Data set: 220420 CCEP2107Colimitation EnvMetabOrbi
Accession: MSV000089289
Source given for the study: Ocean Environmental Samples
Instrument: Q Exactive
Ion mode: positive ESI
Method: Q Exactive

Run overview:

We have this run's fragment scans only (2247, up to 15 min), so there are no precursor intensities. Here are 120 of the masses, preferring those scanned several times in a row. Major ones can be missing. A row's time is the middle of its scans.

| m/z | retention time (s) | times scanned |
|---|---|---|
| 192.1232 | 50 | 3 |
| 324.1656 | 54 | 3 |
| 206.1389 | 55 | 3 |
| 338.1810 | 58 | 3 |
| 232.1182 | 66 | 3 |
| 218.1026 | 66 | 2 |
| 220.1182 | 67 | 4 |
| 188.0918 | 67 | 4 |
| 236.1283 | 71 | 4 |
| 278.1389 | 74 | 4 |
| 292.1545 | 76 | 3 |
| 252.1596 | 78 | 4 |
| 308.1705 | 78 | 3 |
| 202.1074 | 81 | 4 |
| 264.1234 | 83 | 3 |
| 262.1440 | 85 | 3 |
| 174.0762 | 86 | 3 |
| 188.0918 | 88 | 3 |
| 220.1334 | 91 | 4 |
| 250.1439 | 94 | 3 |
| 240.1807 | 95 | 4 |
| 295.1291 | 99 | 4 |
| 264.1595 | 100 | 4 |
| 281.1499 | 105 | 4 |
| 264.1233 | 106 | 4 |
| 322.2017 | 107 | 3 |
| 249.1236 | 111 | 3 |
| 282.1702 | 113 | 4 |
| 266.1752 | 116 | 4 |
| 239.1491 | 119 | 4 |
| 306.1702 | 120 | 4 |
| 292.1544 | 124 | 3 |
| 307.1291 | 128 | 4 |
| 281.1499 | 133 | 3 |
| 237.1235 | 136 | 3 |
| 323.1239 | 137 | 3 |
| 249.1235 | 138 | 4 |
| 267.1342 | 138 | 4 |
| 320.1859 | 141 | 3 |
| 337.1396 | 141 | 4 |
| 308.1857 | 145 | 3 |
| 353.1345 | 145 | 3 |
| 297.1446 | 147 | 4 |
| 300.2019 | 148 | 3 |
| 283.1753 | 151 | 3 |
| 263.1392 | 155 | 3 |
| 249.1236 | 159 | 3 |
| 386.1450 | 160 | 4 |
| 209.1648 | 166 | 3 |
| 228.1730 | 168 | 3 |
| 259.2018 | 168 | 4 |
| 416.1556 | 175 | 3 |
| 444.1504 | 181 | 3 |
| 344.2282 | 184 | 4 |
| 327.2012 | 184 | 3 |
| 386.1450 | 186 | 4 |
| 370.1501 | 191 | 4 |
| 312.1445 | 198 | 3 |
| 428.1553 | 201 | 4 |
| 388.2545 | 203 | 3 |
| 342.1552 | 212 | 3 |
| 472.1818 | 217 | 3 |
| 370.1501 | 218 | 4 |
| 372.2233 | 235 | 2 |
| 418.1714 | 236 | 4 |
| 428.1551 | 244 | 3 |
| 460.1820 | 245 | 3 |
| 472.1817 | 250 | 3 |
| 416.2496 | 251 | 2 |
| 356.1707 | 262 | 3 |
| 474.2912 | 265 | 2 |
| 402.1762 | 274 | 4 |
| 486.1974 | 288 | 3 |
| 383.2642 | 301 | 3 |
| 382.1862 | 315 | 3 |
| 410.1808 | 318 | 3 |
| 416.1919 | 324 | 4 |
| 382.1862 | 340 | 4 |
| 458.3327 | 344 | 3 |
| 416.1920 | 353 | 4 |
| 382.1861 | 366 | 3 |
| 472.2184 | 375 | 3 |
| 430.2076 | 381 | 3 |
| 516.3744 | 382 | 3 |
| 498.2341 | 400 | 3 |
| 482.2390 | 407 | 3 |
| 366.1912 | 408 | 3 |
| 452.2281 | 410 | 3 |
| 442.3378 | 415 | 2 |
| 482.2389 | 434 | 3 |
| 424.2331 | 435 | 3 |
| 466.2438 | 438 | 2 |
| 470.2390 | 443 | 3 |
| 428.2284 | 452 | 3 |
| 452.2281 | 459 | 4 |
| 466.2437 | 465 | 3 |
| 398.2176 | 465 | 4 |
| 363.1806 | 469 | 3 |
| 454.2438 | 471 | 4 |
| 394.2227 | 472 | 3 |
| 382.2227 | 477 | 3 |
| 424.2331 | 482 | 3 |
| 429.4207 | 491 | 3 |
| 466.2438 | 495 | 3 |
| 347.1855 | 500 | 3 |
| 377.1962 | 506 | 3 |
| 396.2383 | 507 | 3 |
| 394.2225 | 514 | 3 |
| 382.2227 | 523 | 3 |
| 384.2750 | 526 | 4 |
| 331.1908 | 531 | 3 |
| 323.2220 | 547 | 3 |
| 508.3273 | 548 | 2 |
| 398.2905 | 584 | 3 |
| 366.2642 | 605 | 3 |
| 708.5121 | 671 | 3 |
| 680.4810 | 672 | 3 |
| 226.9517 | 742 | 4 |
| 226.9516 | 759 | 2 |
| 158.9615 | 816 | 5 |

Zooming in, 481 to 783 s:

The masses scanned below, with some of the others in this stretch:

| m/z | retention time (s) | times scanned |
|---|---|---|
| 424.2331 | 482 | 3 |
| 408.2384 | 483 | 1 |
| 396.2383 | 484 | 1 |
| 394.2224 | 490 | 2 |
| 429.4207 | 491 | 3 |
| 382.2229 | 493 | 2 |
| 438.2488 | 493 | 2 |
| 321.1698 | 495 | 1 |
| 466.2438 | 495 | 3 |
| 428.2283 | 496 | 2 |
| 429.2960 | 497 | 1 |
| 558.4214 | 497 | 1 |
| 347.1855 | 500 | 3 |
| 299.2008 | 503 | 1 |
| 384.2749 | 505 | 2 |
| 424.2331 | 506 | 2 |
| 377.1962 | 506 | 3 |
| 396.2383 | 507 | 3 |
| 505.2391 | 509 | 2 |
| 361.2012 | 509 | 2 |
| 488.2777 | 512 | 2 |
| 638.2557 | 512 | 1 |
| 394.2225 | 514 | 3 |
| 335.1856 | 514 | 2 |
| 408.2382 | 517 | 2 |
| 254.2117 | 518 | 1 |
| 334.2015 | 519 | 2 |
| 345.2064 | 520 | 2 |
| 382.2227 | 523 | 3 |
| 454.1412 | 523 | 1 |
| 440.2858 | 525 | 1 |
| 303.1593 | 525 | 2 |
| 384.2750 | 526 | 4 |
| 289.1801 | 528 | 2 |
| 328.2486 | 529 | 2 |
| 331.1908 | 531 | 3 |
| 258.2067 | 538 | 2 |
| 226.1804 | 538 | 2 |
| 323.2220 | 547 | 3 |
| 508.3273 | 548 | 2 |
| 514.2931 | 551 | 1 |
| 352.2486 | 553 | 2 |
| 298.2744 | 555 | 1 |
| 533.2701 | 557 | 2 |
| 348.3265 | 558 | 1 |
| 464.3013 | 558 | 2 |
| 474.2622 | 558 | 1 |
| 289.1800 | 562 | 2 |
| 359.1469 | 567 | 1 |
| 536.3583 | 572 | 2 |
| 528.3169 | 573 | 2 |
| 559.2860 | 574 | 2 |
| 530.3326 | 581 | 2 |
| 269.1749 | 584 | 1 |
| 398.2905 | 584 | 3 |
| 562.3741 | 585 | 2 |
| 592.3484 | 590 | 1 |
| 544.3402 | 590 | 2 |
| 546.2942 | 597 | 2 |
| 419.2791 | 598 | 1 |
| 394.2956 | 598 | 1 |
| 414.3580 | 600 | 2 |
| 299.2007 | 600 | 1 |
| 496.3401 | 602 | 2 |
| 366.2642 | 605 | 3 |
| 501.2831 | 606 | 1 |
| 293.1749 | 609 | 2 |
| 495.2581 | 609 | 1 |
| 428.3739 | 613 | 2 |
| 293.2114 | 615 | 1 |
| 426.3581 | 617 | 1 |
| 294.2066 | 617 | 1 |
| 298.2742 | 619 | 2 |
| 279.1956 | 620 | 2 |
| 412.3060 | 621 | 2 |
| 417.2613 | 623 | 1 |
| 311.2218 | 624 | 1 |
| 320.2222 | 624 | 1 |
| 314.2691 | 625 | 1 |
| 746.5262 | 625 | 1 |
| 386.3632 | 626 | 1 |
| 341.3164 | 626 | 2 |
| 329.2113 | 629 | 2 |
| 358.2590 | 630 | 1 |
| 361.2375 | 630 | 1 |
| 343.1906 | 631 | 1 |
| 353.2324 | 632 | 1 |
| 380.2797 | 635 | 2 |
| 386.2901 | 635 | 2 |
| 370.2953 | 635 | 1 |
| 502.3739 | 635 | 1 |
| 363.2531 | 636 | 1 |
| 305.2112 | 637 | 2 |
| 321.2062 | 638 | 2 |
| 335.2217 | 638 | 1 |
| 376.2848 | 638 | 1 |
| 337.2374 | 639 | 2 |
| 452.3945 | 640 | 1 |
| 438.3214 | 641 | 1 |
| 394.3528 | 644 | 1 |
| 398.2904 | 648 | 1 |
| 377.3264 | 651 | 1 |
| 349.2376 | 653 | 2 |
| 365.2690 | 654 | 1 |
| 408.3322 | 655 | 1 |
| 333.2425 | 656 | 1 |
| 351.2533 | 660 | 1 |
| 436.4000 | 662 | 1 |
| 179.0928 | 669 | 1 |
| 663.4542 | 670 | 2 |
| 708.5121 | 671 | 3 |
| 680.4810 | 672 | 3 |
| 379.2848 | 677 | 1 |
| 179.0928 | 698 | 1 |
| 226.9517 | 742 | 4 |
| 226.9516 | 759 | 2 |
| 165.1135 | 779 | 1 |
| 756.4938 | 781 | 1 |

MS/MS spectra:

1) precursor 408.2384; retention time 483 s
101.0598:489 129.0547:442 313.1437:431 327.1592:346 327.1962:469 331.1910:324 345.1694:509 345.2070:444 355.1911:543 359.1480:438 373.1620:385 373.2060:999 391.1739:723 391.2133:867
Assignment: The ion is C22H34NO6+. Confidence 0.99.
Fragment ions: 101.0598 = C5H9O2+ | 129.0547 = C6H9O3+ | 313.1437 = C19H21O4+ | 327.1592 = C20H23O4+ | 327.1962 = C21H27O3+ | 331.1910 = C20H27O4+ loss of C2H7NO2 | 345.1694 = C20H25O5+ | 345.2070 = C21H29O4+ loss of CH5NO2 | 355.1911 = C22H27O4+ loss of 2 H2O + NH3

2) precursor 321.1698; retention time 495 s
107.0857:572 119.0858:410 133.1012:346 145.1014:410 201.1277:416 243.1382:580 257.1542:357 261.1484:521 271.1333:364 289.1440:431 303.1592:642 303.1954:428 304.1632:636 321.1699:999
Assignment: C18H25O5+; most likely C18H24O5 as [M+H]+. No structure assigned. Confidence 0.86.
Fragment ions: 107.0857 = C8H11+ | 119.0858 = C9H11+ | 133.1012 = C10H13+ | 145.1014 = C11H13+ | 201.1277 = C14H17O+ | 243.1382 = C16H19O2+ loss of C2H6O3 | 257.1542 = C17H21O2+ loss of CH2O2 + H2O | 261.1484 = C16H21O3+ loss of C2H4O2 | 271.1333 = C17H19O3+ | 289.1440 = C17H21O4+ loss of CH4O | 303.1592 = C18H23O4+ loss of H2O | 321.1699 = precursor

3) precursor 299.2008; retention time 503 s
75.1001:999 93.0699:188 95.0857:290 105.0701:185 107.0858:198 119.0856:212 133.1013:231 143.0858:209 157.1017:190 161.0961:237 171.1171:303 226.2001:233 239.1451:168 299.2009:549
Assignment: The ion is C20H27O2+. Confidence 1.00.
Fragment ions: 93.0699 = C7H9+ | 95.0857 = C7H11+ | 105.0701 = C8H9+ | 107.0858 = C8H11+ | 119.0856 = C9H11+ | 133.1013 = C10H13+ | 143.0858 = C11H11+ | 157.1017 = C12H13+ | 161.0961 = C11H13O+ | 171.1171 = C13H15+ | 299.2009 = precursor

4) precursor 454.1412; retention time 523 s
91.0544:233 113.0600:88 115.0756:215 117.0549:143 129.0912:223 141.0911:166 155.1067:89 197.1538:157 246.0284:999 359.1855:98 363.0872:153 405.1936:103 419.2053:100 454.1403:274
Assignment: Low-mass fragments fit 155.1067 C9H15O2+, 141.0911 C8H13O2+, 129.0912 C7H13O2+, 117.0549 C5H9O3+, 115.0756 C6H11O2+, 113.0600 C6H9O2+, 91.0544 C7H7+. Candidate ion formulas, none certain: C21H25N3NaO5S+ 0.13.

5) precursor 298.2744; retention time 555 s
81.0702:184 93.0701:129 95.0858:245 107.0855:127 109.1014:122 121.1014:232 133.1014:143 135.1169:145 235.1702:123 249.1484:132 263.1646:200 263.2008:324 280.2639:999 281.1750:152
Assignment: Best ion formula, uncertain: C18H36NO2+. Confidence 0.88.
Fragment ions: 81.0702 = C6H9+ | 93.0701 = C7H9+ | 95.0858 = C7H11+ | 107.0855 = C8H11+ | 109.1014 = C8H13+ | 121.1014 = C9H13+ | 133.1014 = C10H13+ | 135.1169 = C10H15+ | 280.2639 = C18H34NO+ loss of H2O

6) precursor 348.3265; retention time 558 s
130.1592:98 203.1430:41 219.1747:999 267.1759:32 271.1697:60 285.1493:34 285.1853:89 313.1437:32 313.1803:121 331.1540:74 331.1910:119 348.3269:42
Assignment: Best ion formula, uncertain: C23H42NO+. Confidence 0.79. Likely class: Benzene and substituted derivatives.
Fragment ions: 130.1592 = C8H20N+ | 219.1747 = C15H23O+ | 348.3269 = precursor

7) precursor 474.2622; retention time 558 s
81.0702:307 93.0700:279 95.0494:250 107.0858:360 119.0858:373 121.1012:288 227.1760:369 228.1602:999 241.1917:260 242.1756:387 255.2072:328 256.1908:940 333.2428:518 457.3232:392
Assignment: lysophosphatidylethanolamine; LPE 18:4; C23H40NO7P; [M+H]+. Double-bond position and branching are not determined.
Fragment ions: 81.0702 = C6H9+ | 93.0700 = C7H9+ | 95.0494 = C6H7O+ | 107.0858 = C8H11+ | 119.0858 = C9H11+ | 121.1012 = C9H13+ | 228.1602 = C12H22NO3+ | 242.1756 = C13H24NO3+ | 256.1908 = C14H26NO3+ | 333.2428 = C21H33O3+

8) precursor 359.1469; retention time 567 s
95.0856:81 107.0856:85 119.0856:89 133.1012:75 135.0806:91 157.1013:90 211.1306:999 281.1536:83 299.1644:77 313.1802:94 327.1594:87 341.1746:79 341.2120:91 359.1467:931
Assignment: C18H24NaO6+; most likely C18H24O6 as [M+Na]+. No structure assigned. Confidence 0.83.
Fragment ions: 95.0856 = C7H11+ | 107.0856 = C8H11+ | 119.0856 = C9H11+ | 133.1012 = C10H13+ | 135.0806 = C9H11O+ | 157.1013 = C12H13+ | 211.1306 = C10H20NaO3+ | 359.1467 = precursor

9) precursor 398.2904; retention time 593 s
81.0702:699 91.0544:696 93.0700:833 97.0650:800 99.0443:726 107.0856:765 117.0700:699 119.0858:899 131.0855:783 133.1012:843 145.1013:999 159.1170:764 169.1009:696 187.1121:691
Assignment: C22H40NO5+; most likely C22H36O5 as [M+NH4]+. No structure assigned. Confidence 0.89.
Fragment ions: 81.0702 = C6H9+ | 91.0544 = C7H7+ | 93.0700 = C7H9+ | 97.0650 = C6H9O+ | 99.0443 = C5H7O2+ | 107.0856 = C8H11+ | 117.0700 = C9H9+ | 119.0858 = C9H11+ | 131.0855 = C10H11+ | 133.1012 = C10H13+ | 145.1013 = C11H13+ | 159.1170 = C12H15+ | 169.1009 = C13H13+ | 187.1121 = C13H15O+

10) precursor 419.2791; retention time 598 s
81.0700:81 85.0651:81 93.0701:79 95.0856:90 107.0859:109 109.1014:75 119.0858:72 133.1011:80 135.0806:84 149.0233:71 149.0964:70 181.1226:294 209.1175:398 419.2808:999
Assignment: Tentatively smenopyrone, CCc1oc(C(C)C(O)C(C)C2=C(C)C(=O)C(C)C(C(C)CC)O2)c(C)c(=O)c1C or a related isomer (C25H38O5, [M+H]+). Confidence 0.54.
Structure candidates for C25H38O5 [M+H]+, most likely first: smenopyrone, CCc1oc(C(C)C(O)C(C)C2=C(C)C(=O)C(C)C(C(C)CC)O2)c(C)c(=O)c1C, p=0.17 | other, p=0.83
Fragment ions: 81.0700 = C6H9+ | 85.0651 = C5H9O+ | 93.0701 = C7H9+ | 95.0856 = C7H11+ | 107.0859 = C8H11+ | 109.1014 = C8H13+ | 119.0858 = C9H11+ | 133.1011 = C10H13+ | 135.0806 = C9H11O+ | 149.0233 = C8H5O3+ | 149.0964 = C10H13O+ | 181.1226 = C11H17O2+ | 209.1175 = C12H17O3+ | 419.2808 = precursor

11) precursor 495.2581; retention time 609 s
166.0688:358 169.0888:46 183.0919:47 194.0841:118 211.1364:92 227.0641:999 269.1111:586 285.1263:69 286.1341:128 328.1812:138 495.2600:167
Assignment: Best ion formula, uncertain: C31H35N4S+. Confidence 0.75.
Fragment ions: 166.0688 = C9H12NS+ | 183.0919 = C12H11N2+ | 194.0841 = C13H10N2+• | 227.0641 = C13H11N2S+ | 269.1111 = C16H17N2S+ | 286.1341 = C19H16N3+ | 328.1812 = C22H22N3+ | 495.2600 = precursor

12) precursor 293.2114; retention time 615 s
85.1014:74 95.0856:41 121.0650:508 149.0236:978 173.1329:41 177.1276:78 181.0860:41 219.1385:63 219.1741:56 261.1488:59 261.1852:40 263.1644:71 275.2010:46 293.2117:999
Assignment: The ion is C18H29O3+.

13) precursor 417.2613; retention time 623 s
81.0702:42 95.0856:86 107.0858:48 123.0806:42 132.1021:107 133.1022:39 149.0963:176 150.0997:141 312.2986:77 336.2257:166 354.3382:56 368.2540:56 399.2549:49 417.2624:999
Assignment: Best ion formula, uncertain: C23H38NaO5+. Confidence 0.56.
Fragment ions: 81.0702 = C6H9+ | 95.0856 = C7H11+ | 107.0858 = C8H11+ | 123.0806 = C8H11O+ | 133.1022 = C10H13+ | 149.0963 = C10H13O+ | 417.2624 = precursor

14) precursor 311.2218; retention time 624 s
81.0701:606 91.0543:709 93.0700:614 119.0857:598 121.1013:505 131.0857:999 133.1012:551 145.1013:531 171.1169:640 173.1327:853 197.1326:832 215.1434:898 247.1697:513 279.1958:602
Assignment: The ion is C18H31O4+. Confidence 1.00.
Fragment ions: 81.0701 = C6H9+ | 91.0543 = C7H7+ | 93.0700 = C7H9+ | 119.0857 = C9H11+ | 121.1013 = C9H13+ | 131.0857 = C10H11+ | 133.1012 = C10H13+ | 145.1013 = C11H13+ | 171.1169 = C13H15+ | 197.1326 = C15H17+ | 215.1434 = C15H19O+ | 247.1697 = C16H23O2+ | 279.1958 = C17H27O3+ loss of CH4O

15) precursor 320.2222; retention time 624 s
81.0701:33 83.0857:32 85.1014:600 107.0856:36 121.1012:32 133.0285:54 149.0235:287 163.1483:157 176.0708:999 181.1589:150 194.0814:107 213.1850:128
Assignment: The ion is C19H30NO3+. Confidence 1.00.
Fragment ions: 85.1014 = C6H13+ | 133.0285 = C8H5O2+ | 149.0235 = C8H5O3+ | 163.1483 = C12H19+ | 176.0708 = C10H10NO2+ | 181.1589 = C12H21O+ | 194.0814 = C10H12NO3+ | 213.1850 = C13H25O2+

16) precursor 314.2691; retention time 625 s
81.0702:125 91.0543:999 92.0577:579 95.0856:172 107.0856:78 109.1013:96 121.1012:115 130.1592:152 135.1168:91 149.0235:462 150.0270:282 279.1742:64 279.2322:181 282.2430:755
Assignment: C18H36NO3+; most likely C18H35NO3 as [M+H]+. No structure assigned. Confidence 0.92.
Fragment ions: 81.0702 = C6H9+ | 91.0543 = C7H7+ | 95.0856 = C7H11+ | 107.0856 = C8H11+ | 109.1013 = C8H13+ | 121.1012 = C9H13+ | 130.1592 = C8H20N+ | 135.1168 = C10H15+ | 279.2322 = C18H31O2+ loss of H2O + NH3 | 282.2430 = C17H32NO2+ loss of CH4O

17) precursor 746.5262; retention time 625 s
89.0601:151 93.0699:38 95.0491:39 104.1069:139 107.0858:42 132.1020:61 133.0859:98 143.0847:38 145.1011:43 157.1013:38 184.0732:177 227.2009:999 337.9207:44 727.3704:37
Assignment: C36H76NO14+; most likely C36H72O14 as [M+NH4]+. No structure assigned. Confidence 0.78.
Structure candidates for C36H72O14 [M+NH4]+, most likely first: CCCCCCCCCCCC(=O)OCCOCCOCCOCCOCCOCCOCCOCCOCCOCCOCCOCCO, p=0.48 | other, p=0.52
Fragment ions: 89.0601 = C4H9O2+ | 107.0858 = C8H11+ | 133.0859 = C6H13O3+ | 145.1011 = C11H13+ | 227.2009 = C14H27O2+

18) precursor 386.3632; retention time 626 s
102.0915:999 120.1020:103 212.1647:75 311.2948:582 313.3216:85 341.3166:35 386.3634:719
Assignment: The ion is C23H48NO3+. Confidence 0.97. Likely class: Fatty Acyls.
Structure candidates for C23H47NO3 [M+H]+, most likely first: 2-[2-hydroxyethyl(methyl)amino]ethyl octadecanoate, CCCCCCCCCCCCCCCCCC(=O)OCCN(C)CCO, p=0.11 | other, p=0.89
Fragment ions: 102.0915 = C5H12NO+ | 120.1020 = C5H14NO2+ | 212.1647 = C12H22NO2+ | 311.2948 = C20H39O2+ loss of C3H9NO | 386.3634 = precursor

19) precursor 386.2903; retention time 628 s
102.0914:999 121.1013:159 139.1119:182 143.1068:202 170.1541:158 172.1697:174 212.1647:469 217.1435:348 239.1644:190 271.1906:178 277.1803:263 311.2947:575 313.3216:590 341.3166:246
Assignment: The ion is C21H40NO5+. Confidence 0.91.
Fragment ions: 121.1013 = C9H13+ | 139.1119 = C9H15O+ | 143.1068 = C8H15O2+ | 170.1541 = C10H20NO+ | 172.1697 = C10H22NO+ | 212.1647 = C12H22NO2+ | 217.1435 = C11H21O4+ | 239.1644 = C14H23O3+ | 271.1906 = C15H27O4+ | 311.2947 = C20H39O2+ loss of CHNO3

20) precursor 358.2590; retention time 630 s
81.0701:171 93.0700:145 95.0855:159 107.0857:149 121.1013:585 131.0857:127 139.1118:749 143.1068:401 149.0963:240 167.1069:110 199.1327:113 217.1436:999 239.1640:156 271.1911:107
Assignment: The ion is C19H36NO5+. Confidence 0.91.
Fragment ions: 81.0701 = C6H9+ | 93.0700 = C7H9+ | 95.0855 = C7H11+ | 107.0857 = C8H11+ | 121.1013 = C9H13+ | 131.0857 = C10H11+ | 139.1118 = C9H15O+ | 143.1068 = C8H15O2+ | 149.0963 = C10H13O+ | 167.1069 = C10H15O2+ | 199.1327 = C11H19O3+ | 217.1436 = C11H21O4+ | 239.1640 = C14H23O3+ | 271.1911 = C15H27O4+ loss of C4H9NO

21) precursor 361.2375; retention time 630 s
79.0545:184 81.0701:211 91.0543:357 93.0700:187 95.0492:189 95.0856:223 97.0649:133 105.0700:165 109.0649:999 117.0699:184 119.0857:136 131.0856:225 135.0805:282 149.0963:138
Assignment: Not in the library, but it fragments like Hydrocortisone (CC12CCC(=O)C=C1CCC1C2C(O)CC2(C)C1CCC2(O)C(=O)CO) offset by -1.9793 = +CH2 -O. (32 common, 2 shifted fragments) Likely C22H32O4, observed as [M+H]+. Treat the relationship as a lead only.
Fragment ions: 79.0545 = C6H7+ | 81.0701 = C6H9+ | 91.0543 = C7H7+ | 93.0700 = C7H9+ | 95.0492 = C6H7O+ | 95.0856 = C7H11+ | 97.0649 = C6H9O+ | 105.0700 = C8H9+ | 109.0649 = C7H9O+ | 117.0699 = C9H9+ | 119.0857 = C9H11+ | 131.0856 = C10H11+ | 135.0805 = C9H11O+

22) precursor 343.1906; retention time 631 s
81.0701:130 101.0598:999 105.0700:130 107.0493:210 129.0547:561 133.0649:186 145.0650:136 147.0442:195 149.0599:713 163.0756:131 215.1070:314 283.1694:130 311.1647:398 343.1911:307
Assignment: The ion is C21H27O4+. Confidence 0.99.
Fragment ions: 81.0701 = C6H9+ | 101.0598 = C5H9O2+ | 105.0700 = C8H9+ | 107.0493 = C7H7O+ | 129.0547 = C6H9O3+ | 133.0649 = C9H9O+ | 145.0650 = C10H9O+ | 147.0442 = C9H7O2+ | 149.0599 = C9H9O2+ | 163.0756 = C10H11O2+ | 215.1070 = C14H15O2+ | 283.1694 = C19H23O2+ loss of C2H4O2 | 311.1647 = C20H23O3+ loss of CH4O | 343.1911 = precursor

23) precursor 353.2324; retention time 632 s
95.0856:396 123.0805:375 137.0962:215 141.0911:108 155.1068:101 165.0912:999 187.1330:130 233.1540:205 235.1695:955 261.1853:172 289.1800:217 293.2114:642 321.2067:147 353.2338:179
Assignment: The ion is C20H33O5+. Confidence 1.00.
Fragment ions: 95.0856 = C7H11+ | 123.0805 = C8H11O+ | 137.0962 = C9H13O+ | 141.0911 = C8H13O2+ | 155.1068 = C9H15O2+ | 165.0912 = C10H13O2+ | 187.1330 = C10H19O3+ | 233.1540 = C15H21O2+ | 235.1695 = C15H23O2+ | 261.1853 = C17H25O2+ loss of C3H8O3 | 289.1800 = C18H25O3+ | 293.2114 = C18H29O3+ loss of C2H4O2 | 321.2067 = C19H29O4+ loss of CH4O | 353.2338 = precursor

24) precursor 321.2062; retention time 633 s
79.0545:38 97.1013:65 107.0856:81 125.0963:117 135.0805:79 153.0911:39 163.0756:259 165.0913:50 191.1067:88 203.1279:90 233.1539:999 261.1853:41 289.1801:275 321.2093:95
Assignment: The ion is C19H29O4+. Confidence 0.99.
Fragment ions: 97.1013 = C7H13+ | 107.0856 = C8H11+ | 125.0963 = C8H13O+ | 135.0805 = C9H11O+ | 163.0756 = C10H11O2+ | 165.0913 = C10H13O2+ | 191.1067 = C12H15O2+ | 203.1279 = C10H19O4+ | 233.1539 = C15H21O2+ loss of C4H8O2 | 261.1853 = C17H25O2+ loss of C2H4O2 | 289.1801 = C18H25O3+ loss of CH4O | 321.2093 = precursor

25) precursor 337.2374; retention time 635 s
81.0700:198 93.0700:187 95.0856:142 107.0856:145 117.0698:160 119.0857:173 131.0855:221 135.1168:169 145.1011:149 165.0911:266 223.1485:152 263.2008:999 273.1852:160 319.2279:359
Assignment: The ion is C20H33O4+. Confidence 1.00.
Fragment ions: 81.0700 = C6H9+ | 93.0700 = C7H9+ | 95.0856 = C7H11+ | 107.0856 = C8H11+ | 117.0698 = C9H9+ | 119.0857 = C9H11+ | 131.0855 = C10H11+ | 135.1168 = C10H15+ | 145.1011 = C11H13+ | 165.0911 = C10H13O2+ | 223.1485 = C17H19+ | 263.2008 = C17H27O2+ loss of C3H6O2 | 273.1852 = C18H25O2+ | 319.2279 = C20H31O3+ loss of H2O

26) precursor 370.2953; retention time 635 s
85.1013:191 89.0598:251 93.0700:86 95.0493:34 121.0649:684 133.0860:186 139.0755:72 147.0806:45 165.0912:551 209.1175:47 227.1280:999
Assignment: C21H40NO4+; most likely C21H36O4 as [M+NH4]+. No structure assigned. Confidence 0.99. Likely class: Phenol ethers.
Structure candidates for C21H36O4 [M+NH4]+, most likely first: CCCCCCC(C)(C)c1ccc(OCCOCCOCCO)cc1, p=0.29 | other, p=0.71
Fragment ions: 85.1013 = C6H13+ | 93.0700 = C7H9+ | 121.0649 = C8H9O+ | 139.0755 = C8H11O2+ | 147.0806 = C10H11O+ | 165.0912 = C10H13O2+ | 227.1280 = C12H19O4+

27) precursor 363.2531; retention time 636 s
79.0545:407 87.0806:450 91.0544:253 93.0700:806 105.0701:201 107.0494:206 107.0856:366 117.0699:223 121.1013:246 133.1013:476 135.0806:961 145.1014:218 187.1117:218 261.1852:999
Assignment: The ion is C22H35O4+. Confidence 1.00.
Fragment ions: 79.0545 = C6H7+ | 87.0806 = C5H11O+ | 91.0544 = C7H7+ | 93.0700 = C7H9+ | 105.0701 = C8H9+ | 107.0494 = C7H7O+ | 107.0856 = C8H11+ | 117.0699 = C9H9+ | 121.1013 = C9H13+ | 133.1013 = C10H13+ | 135.0806 = C9H11O+ | 145.1014 = C11H13+ | 187.1117 = C13H15O+ | 261.1852 = C17H25O2+

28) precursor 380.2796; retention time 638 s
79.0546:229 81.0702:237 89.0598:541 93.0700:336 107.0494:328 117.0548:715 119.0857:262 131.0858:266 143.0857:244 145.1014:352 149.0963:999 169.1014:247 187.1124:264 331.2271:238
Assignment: C22H38NO4+; most likely C22H34O4 as [M+NH4]+. No structure assigned. Confidence 0.95.
Fragment ions: 79.0546 = C6H7+ | 81.0702 = C6H9+ | 93.0700 = C7H9+ | 107.0494 = C7H7O+ | 117.0548 = C5H9O3+ | 119.0857 = C9H11+ | 131.0858 = C10H11+ | 143.0857 = C11H11+ | 145.1014 = C11H13+ | 149.0963 = C10H13O+ | 169.1014 = C13H13+ | 187.1124 = C13H15O+ | 331.2271 = C21H31O3+

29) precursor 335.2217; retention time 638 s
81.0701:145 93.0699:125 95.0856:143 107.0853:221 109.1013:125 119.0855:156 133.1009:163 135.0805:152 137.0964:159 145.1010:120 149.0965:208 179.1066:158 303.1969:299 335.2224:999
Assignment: The ion is C20H31O4+. Confidence 1.00.
Fragment ions: 81.0701 = C6H9+ | 93.0699 = C7H9+ | 95.0856 = C7H11+ | 107.0853 = C8H11+ | 109.1013 = C8H13+ | 119.0855 = C9H11+ | 133.1009 = C10H13+ | 135.0805 = C9H11O+ | 137.0964 = C9H13O+ | 145.1010 = C11H13+ | 149.0965 = C10H13O+ | 179.1066 = C11H15O2+ | 335.2224 = precursor

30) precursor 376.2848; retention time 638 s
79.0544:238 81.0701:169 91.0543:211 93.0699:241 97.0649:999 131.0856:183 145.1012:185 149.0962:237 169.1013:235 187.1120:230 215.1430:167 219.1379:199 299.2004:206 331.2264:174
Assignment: The ion is C23H38NO3+. Confidence 0.99.
Fragment ions: 79.0544 = C6H7+ | 81.0701 = C6H9+ | 91.0543 = C7H7+ | 93.0699 = C7H9+ | 97.0649 = C6H9O+ | 131.0856 = C10H11+ | 145.1012 = C11H13+ | 149.0962 = C10H13O+ | 169.1013 = C13H13+ | 187.1120 = C13H15O+ | 215.1430 = C15H19O+ | 219.1379 = C14H19O2+ | 299.2004 = C20H27O2+ | 331.2264 = C21H31O3+ loss of C2H7N

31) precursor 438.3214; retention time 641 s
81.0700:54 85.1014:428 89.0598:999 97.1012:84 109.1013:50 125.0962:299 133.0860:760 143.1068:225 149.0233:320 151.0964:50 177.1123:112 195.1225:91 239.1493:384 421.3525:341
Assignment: The ion is C25H44NO5+. Confidence 0.91.
Fragment ions: 81.0700 = C6H9+ | 85.1014 = C6H13+ | 97.1012 = C7H13+ | 109.1013 = C8H13+ | 125.0962 = C8H13O+ | 143.1068 = C8H15O2+ | 149.0233 = C8H5O3+ | 151.0964 = C6H15O4+ | 195.1225 = C8H19O5+

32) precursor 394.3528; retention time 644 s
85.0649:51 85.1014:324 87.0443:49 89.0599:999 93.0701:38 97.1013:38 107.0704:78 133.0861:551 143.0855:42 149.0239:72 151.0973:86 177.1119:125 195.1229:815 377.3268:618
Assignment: C21H48NO5+; most likely C21H44O5 as [M+NH4]+. No structure assigned. Confidence 0.96. Likely class: Organooxygen compounds.
Structure candidates for C21H44O5 [M+NH4]+, most likely first: 2-[2-[2-(2-tridecoxyethoxy)ethoxy]ethoxy]ethanol, CCCCCCCCCCCCCOCCOCCOCCOCCO, p=0.39 | 2-[2-[2-[2-(11-methyldodecoxy)ethoxy]ethoxy]ethoxy]ethanol, CC(C)CCCCCCCCCCOCCOCCOCCOCCO, p=0.11 | CCCCCCCCCC(C)CCOCCOCCOCCOCCO (in silico), p=0.03 | other, p=0.47
Fragment ions: 85.0649 = C5H9O+ | 85.1014 = C6H13+ | 87.0443 = C4H7O2+ | 107.0704 = C4H11O3+ | 151.0973 = C6H15O4+ | 195.1229 = C8H19O5+ | 377.3268 = C21H45O5+ loss of NH3

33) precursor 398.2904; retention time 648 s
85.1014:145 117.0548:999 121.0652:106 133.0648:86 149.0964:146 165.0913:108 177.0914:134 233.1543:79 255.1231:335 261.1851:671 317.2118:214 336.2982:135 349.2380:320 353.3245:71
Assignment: C22H40NO5+; most likely C22H36O5 as [M+NH4]+. No structure assigned. Confidence 0.94.
Fragment ions: 85.1014 = C6H13+ | 117.0548 = C5H9O3+ | 121.0652 = C8H9O+ | 133.0648 = C9H9O+ | 149.0964 = C10H13O+ | 165.0913 = C10H13O2+ | 177.0914 = C11H13O2+ | 255.1231 = C13H19O5+ | 317.2118 = C20H29O3+ | 349.2380 = C21H33O4+

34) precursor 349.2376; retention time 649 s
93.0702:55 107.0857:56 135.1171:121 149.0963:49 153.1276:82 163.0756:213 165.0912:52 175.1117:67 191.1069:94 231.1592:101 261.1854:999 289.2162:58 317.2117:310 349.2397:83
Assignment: The ion is C21H33O4+. Confidence 1.00.
Fragment ions: 93.0702 = C7H9+ | 107.0857 = C8H11+ | 135.1171 = C10H15+ | 149.0963 = C10H13O+ | 153.1276 = C10H17O+ | 163.0756 = C10H11O2+ | 165.0912 = C10H13O2+ | 175.1117 = C12H15O+ | 191.1069 = C12H15O2+ | 231.1592 = C12H23O4+ | 261.1854 = C17H25O2+ loss of C4H8O2 | 289.2162 = C19H29O2+ loss of C2H4O2 | 317.2117 = C20H29O3+ loss of CH4O | 349.2397 = precursor

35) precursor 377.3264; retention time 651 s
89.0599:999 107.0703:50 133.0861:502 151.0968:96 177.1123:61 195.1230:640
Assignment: C21H45O5+; most likely C21H44O5 as [M+H]+. No structure assigned. Confidence 0.97. Likely class: Organooxygen compounds.
Structure candidates for C21H44O5 [M+H]+, most likely first: 2-[2-[2-(2-tridecoxyethoxy)ethoxy]ethoxy]ethanol, CCCCCCCCCCCCCOCCOCCOCCOCCO, p=0.46 | 2-[2-[2-[2-(11-methyldodecoxy)ethoxy]ethoxy]ethoxy]ethanol, CC(C)CCCCCCCCCCOCCOCCOCCOCCO, p=0.03 | other, p=0.51
Fragment ions: 107.0703 = C4H11O3+ | 151.0968 = C6H15O4+ | 195.1230 = C8H19O5+

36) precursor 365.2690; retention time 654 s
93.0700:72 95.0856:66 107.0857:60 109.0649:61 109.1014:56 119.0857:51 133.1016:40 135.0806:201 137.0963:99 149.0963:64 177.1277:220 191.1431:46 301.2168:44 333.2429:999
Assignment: The ion is C22H37O4+. Confidence 1.00.
Fragment ions: 93.0700 = C7H9+ | 95.0856 = C7H11+ | 107.0857 = C8H11+ | 109.0649 = C7H9O+ | 109.1014 = C8H13+ | 119.0857 = C9H11+ | 133.1016 = C10H13+ | 135.0806 = C9H11O+ | 137.0963 = C9H13O+ | 149.0963 = C10H13O+ | 177.1277 = C12H17O+ | 191.1431 = C13H19O+ | 301.2168 = C20H29O2+ | 333.2429 = C21H33O3+ loss of CH4O

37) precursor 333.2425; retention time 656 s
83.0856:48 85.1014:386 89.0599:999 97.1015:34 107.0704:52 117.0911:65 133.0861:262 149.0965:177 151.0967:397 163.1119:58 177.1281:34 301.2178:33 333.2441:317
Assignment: The ion is C21H33O3+. Confidence 1.00.
Fragment ions: 83.0856 = C6H11+ | 85.1014 = C6H13+ | 107.0704 = C4H11O3+ | 117.0911 = C6H13O2+ | 149.0965 = C10H13O+ | 163.1119 = C11H15O+ | 333.2441 = precursor

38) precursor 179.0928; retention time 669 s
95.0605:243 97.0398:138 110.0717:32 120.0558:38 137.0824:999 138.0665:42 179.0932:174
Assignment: The ion is C8H11N4O+. Confidence 1.00.
Fragment ions: 95.0605 = C5H7N2+ loss of C3H4N2O | 97.0398 = C4H5N2O+ loss of C4H6N2 | 137.0824 = C6H9N4+ loss of C2H2O | 138.0665 = C6H8N3O+ loss of C2H3N | 179.0932 = precursor

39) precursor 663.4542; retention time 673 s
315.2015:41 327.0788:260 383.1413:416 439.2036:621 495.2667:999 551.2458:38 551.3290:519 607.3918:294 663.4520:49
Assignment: C42H63O4P, seen as [M+H]+. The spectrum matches Tris(2,4-di-tert-butylphenyl)phosphate, CC(C)(C)c1ccc(OP(=O)(Oc2ccc(C(C)(C)C)cc2C(C)(C)C)Oc2ccc(C(C)(C)C)cc2C(C)(C)C)c(C(C)(C)C)c1 (MSI level 2). (Organic phosphoric acids and derivatives).
Fragment ions: 383.1413 = C22H24O4P+ | 439.2036 = C26H32O4P+ | 495.2667 = C30H40O4P+ | 551.3290 = C34H48O4P+ | 607.3918 = C38H56O4P+ loss of C4H8 | 663.4520 = precursor

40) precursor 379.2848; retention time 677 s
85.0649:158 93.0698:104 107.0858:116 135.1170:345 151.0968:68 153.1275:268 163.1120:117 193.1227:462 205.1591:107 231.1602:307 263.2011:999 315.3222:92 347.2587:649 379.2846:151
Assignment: C23H39O4+; most likely C23H38O4 as [M+H]+. No structure assigned. Confidence 0.92.
Fragment ions: 85.0649 = C5H9O+ | 93.0698 = C7H9+ | 107.0858 = C8H11+ | 135.1170 = C10H15+ | 151.0968 = C6H15O4+ | 153.1275 = C10H17O+ | 163.1120 = C11H15O+ | 193.1227 = C12H17O2+ | 205.1591 = C14H21O+ | 231.1602 = C12H23O4+ | 263.2011 = C17H27O2+ | 347.2587 = C22H35O3+ loss of CH4O | 379.2846 = precursor

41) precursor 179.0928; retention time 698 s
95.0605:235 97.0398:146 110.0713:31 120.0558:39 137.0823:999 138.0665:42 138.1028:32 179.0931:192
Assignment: The ion is C8H11N4O+. Confidence 0.96.
Fragment ions: 95.0605 = C5H7N2+ loss of C3H4N2O | 97.0398 = C4H5N2O+ loss of C4H6N2 | 137.0823 = C6H9N4+ loss of C2H2O | 138.0665 = C6H8N3O+ loss of C2H3N | 179.0931 = precursor

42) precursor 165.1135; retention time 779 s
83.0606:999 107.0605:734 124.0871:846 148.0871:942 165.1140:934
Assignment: The ion is C8H13N4+. Confidence 1.00.
Fragment ions: 83.0606 = C4H7N2+ loss of C4H6N2 | 107.0605 = C6H7N2+ loss of C2H6N2 | 124.0871 = C6H10N3+ loss of C2H3N | 148.0871 = C8H10N3+ loss of NH3 | 165.1140 = precursor

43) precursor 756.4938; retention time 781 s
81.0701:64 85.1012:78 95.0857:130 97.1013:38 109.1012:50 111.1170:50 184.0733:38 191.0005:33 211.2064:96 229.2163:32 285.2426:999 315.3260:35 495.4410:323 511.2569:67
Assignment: sulfoquinovosyldiacylglycerol; SQDG 14:0_14:0; C37H70O12S; [M+NH4]+. The spectrum gives chain length, not branching or attachment site.
Fragment ions: 81.0701 = C6H9+ | 85.1012 = C6H13+ | 95.0857 = C7H11+ | 109.1012 = C8H13+ | 111.1170 = C8H15+ | 211.2064 = C14H27O+ | 285.2426 = C17H33O3+ | 495.4410 = C31H59O4+ | 511.2569 = C23H43O10S+

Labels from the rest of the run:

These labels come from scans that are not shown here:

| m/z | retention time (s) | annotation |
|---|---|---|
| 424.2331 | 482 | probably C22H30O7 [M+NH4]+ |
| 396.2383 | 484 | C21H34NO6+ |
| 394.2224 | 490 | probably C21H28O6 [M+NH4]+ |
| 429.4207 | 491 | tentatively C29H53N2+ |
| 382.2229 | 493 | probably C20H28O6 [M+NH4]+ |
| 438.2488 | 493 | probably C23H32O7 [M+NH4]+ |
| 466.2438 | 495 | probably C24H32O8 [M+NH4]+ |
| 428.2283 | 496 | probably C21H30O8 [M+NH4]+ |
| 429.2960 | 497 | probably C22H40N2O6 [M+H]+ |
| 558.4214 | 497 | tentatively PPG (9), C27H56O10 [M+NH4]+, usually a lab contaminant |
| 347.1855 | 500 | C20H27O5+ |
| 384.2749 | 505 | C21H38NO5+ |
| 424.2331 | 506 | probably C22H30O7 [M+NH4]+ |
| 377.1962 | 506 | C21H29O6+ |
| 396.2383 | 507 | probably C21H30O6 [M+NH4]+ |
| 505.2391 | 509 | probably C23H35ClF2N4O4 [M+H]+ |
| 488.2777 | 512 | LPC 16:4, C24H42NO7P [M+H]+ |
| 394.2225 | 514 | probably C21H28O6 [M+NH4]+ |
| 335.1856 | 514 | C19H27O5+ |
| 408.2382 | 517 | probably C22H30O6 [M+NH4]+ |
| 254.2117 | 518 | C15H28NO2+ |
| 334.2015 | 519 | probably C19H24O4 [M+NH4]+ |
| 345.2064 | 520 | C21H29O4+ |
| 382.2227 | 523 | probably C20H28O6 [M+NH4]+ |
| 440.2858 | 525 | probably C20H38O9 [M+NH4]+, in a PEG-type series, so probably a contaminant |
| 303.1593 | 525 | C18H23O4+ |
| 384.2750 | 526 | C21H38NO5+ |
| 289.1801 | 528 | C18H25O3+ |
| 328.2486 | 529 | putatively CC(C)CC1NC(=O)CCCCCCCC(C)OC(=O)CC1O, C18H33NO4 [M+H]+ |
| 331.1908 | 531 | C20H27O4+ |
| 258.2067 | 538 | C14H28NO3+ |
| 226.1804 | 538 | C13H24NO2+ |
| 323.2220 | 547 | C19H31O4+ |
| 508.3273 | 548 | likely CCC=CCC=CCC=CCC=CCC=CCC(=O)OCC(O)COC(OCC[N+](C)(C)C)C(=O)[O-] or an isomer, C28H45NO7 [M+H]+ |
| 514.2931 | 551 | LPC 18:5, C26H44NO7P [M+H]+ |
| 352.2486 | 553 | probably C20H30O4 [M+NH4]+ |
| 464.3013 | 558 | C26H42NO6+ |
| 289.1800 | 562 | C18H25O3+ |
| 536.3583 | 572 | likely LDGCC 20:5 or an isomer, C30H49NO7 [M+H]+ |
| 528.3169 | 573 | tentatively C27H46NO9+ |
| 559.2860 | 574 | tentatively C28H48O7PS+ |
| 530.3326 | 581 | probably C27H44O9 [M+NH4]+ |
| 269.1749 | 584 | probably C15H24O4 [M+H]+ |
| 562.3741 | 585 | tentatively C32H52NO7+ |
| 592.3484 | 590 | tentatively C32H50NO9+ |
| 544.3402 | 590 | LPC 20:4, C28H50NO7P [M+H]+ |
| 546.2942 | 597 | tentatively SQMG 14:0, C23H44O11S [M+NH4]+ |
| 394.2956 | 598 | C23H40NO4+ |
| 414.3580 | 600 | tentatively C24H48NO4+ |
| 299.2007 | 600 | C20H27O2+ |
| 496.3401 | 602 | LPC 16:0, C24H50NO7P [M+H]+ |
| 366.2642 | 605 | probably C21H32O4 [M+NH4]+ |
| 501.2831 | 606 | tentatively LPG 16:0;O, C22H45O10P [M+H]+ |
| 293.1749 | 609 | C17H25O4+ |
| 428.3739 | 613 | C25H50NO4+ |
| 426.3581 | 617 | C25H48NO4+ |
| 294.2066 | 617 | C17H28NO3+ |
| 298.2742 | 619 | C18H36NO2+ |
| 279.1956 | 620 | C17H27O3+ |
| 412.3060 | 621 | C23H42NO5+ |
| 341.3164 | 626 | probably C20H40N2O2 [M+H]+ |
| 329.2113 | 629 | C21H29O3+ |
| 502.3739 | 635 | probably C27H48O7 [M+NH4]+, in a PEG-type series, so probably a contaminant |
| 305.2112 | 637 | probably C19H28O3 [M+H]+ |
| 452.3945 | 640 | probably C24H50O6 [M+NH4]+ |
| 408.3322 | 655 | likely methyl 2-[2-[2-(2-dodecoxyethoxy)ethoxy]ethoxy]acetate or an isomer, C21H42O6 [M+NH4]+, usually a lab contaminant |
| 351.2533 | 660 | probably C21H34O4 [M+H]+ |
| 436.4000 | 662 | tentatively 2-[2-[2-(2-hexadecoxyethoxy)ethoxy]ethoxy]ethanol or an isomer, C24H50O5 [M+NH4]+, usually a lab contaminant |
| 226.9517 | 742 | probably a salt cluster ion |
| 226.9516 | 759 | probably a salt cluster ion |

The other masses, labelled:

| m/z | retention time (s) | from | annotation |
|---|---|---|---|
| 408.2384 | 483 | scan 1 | C22H34NO6+ |
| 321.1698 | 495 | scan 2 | probably C18H24O5 [M+H]+ |
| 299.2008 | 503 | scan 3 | C20H27O2+ |
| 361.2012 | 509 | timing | probably [M+H-H2O]+ of the molecule that gives 396.2383 (C21H30O6) |
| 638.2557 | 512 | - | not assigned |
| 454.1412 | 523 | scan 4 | not assigned |
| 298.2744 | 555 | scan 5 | tentatively C18H36NO2+ |
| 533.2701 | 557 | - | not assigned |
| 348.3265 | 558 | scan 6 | tentatively C23H42NO+ |
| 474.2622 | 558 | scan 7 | LPE 18:4, C23H40NO7P [M+H]+ |
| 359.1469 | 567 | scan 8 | probably C18H24O6 [M+Na]+ |
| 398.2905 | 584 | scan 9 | probably C22H36O5 [M+NH4]+ |
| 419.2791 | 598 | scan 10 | tentatively smenopyrone or an isomer, C25H38O5 [M+H]+ |
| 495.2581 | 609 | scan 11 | tentatively C31H35N4S+ |
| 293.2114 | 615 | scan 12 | probably C18H29O3+ |
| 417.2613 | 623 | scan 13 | tentatively C23H38NaO5+ |
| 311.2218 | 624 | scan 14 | C18H31O4+ |
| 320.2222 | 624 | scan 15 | C19H30NO3+ |
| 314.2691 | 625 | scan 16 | probably C18H35NO3 [M+H]+ |
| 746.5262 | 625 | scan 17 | probably C36H72O14 [M+NH4]+ |
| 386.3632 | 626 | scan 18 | C23H48NO3+ |
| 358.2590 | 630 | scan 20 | C19H36NO5+ |
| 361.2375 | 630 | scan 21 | probably C22H32O4 [M+H]+ |
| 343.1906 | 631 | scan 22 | C21H27O4+ |
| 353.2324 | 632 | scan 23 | C20H33O5+ |
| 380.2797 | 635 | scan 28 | probably C22H34O4 [M+NH4]+ |
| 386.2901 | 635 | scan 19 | C21H40NO5+ |
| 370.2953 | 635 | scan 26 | probably C21H36O4 [M+NH4]+, in a PEG-type series, so probably a contaminant |
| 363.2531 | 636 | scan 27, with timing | probably [M+H]+ of the molecule that gives 380.2797 (C22H34O4) |
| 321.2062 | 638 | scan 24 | C19H29O4+ |
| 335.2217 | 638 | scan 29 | C20H31O4+ |
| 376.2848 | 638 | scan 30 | C23H38NO3+ |
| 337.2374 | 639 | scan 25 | C20H33O4+ |
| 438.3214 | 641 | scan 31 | C25H44NO5+ |
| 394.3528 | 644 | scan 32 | probably C21H44O5 [M+NH4]+ |
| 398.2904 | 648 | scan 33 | probably C22H36O5 [M+NH4]+ |
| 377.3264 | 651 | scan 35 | probably C21H44O5 [M+H]+ |
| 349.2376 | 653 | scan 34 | C21H33O4+ |
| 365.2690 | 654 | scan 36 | C22H37O4+ |
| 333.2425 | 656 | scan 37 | C21H33O3+ |
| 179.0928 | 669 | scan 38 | C8H11N4O+ |
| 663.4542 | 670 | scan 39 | putatively Tris(2,4-di-tert-butylphenyl)phosphate, C42H63O4P [M+H]+, usually a lab contaminant |
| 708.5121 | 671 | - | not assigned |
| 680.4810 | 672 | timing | probably [M+NH4]+ of the molecule that gives 663.4542 (putatively Tris(2,4-di-tert-butylphenyl)phosphate), usually a lab contaminant |
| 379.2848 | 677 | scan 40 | probably C23H38O4 [M+H]+ |
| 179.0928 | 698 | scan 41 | C8H11N4O+ |
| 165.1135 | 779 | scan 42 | C8H13N4+ |
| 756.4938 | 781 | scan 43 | SQDG 14:0_14:0, C37H70O12S [M+NH4]+ |

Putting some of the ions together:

- At 507 s, 2 masses probably come from one molecule, C21H30O6: 396.2383 [M+NH4]+ and 361.2012 [M+H-H2O]+.
- At 635 s, 2 masses probably come from one molecule, C22H34O4: 380.2797 [M+NH4]+ and 363.2531 [M+H]+.
- At 670 s, 2 masses probably come from one molecule, putatively Tris(2,4-di-tert-butylphenyl)phosphate (C42H63O4P), usually a lab contaminant: 663.4542 [M+H]+ and 680.4810 [M+NH4]+.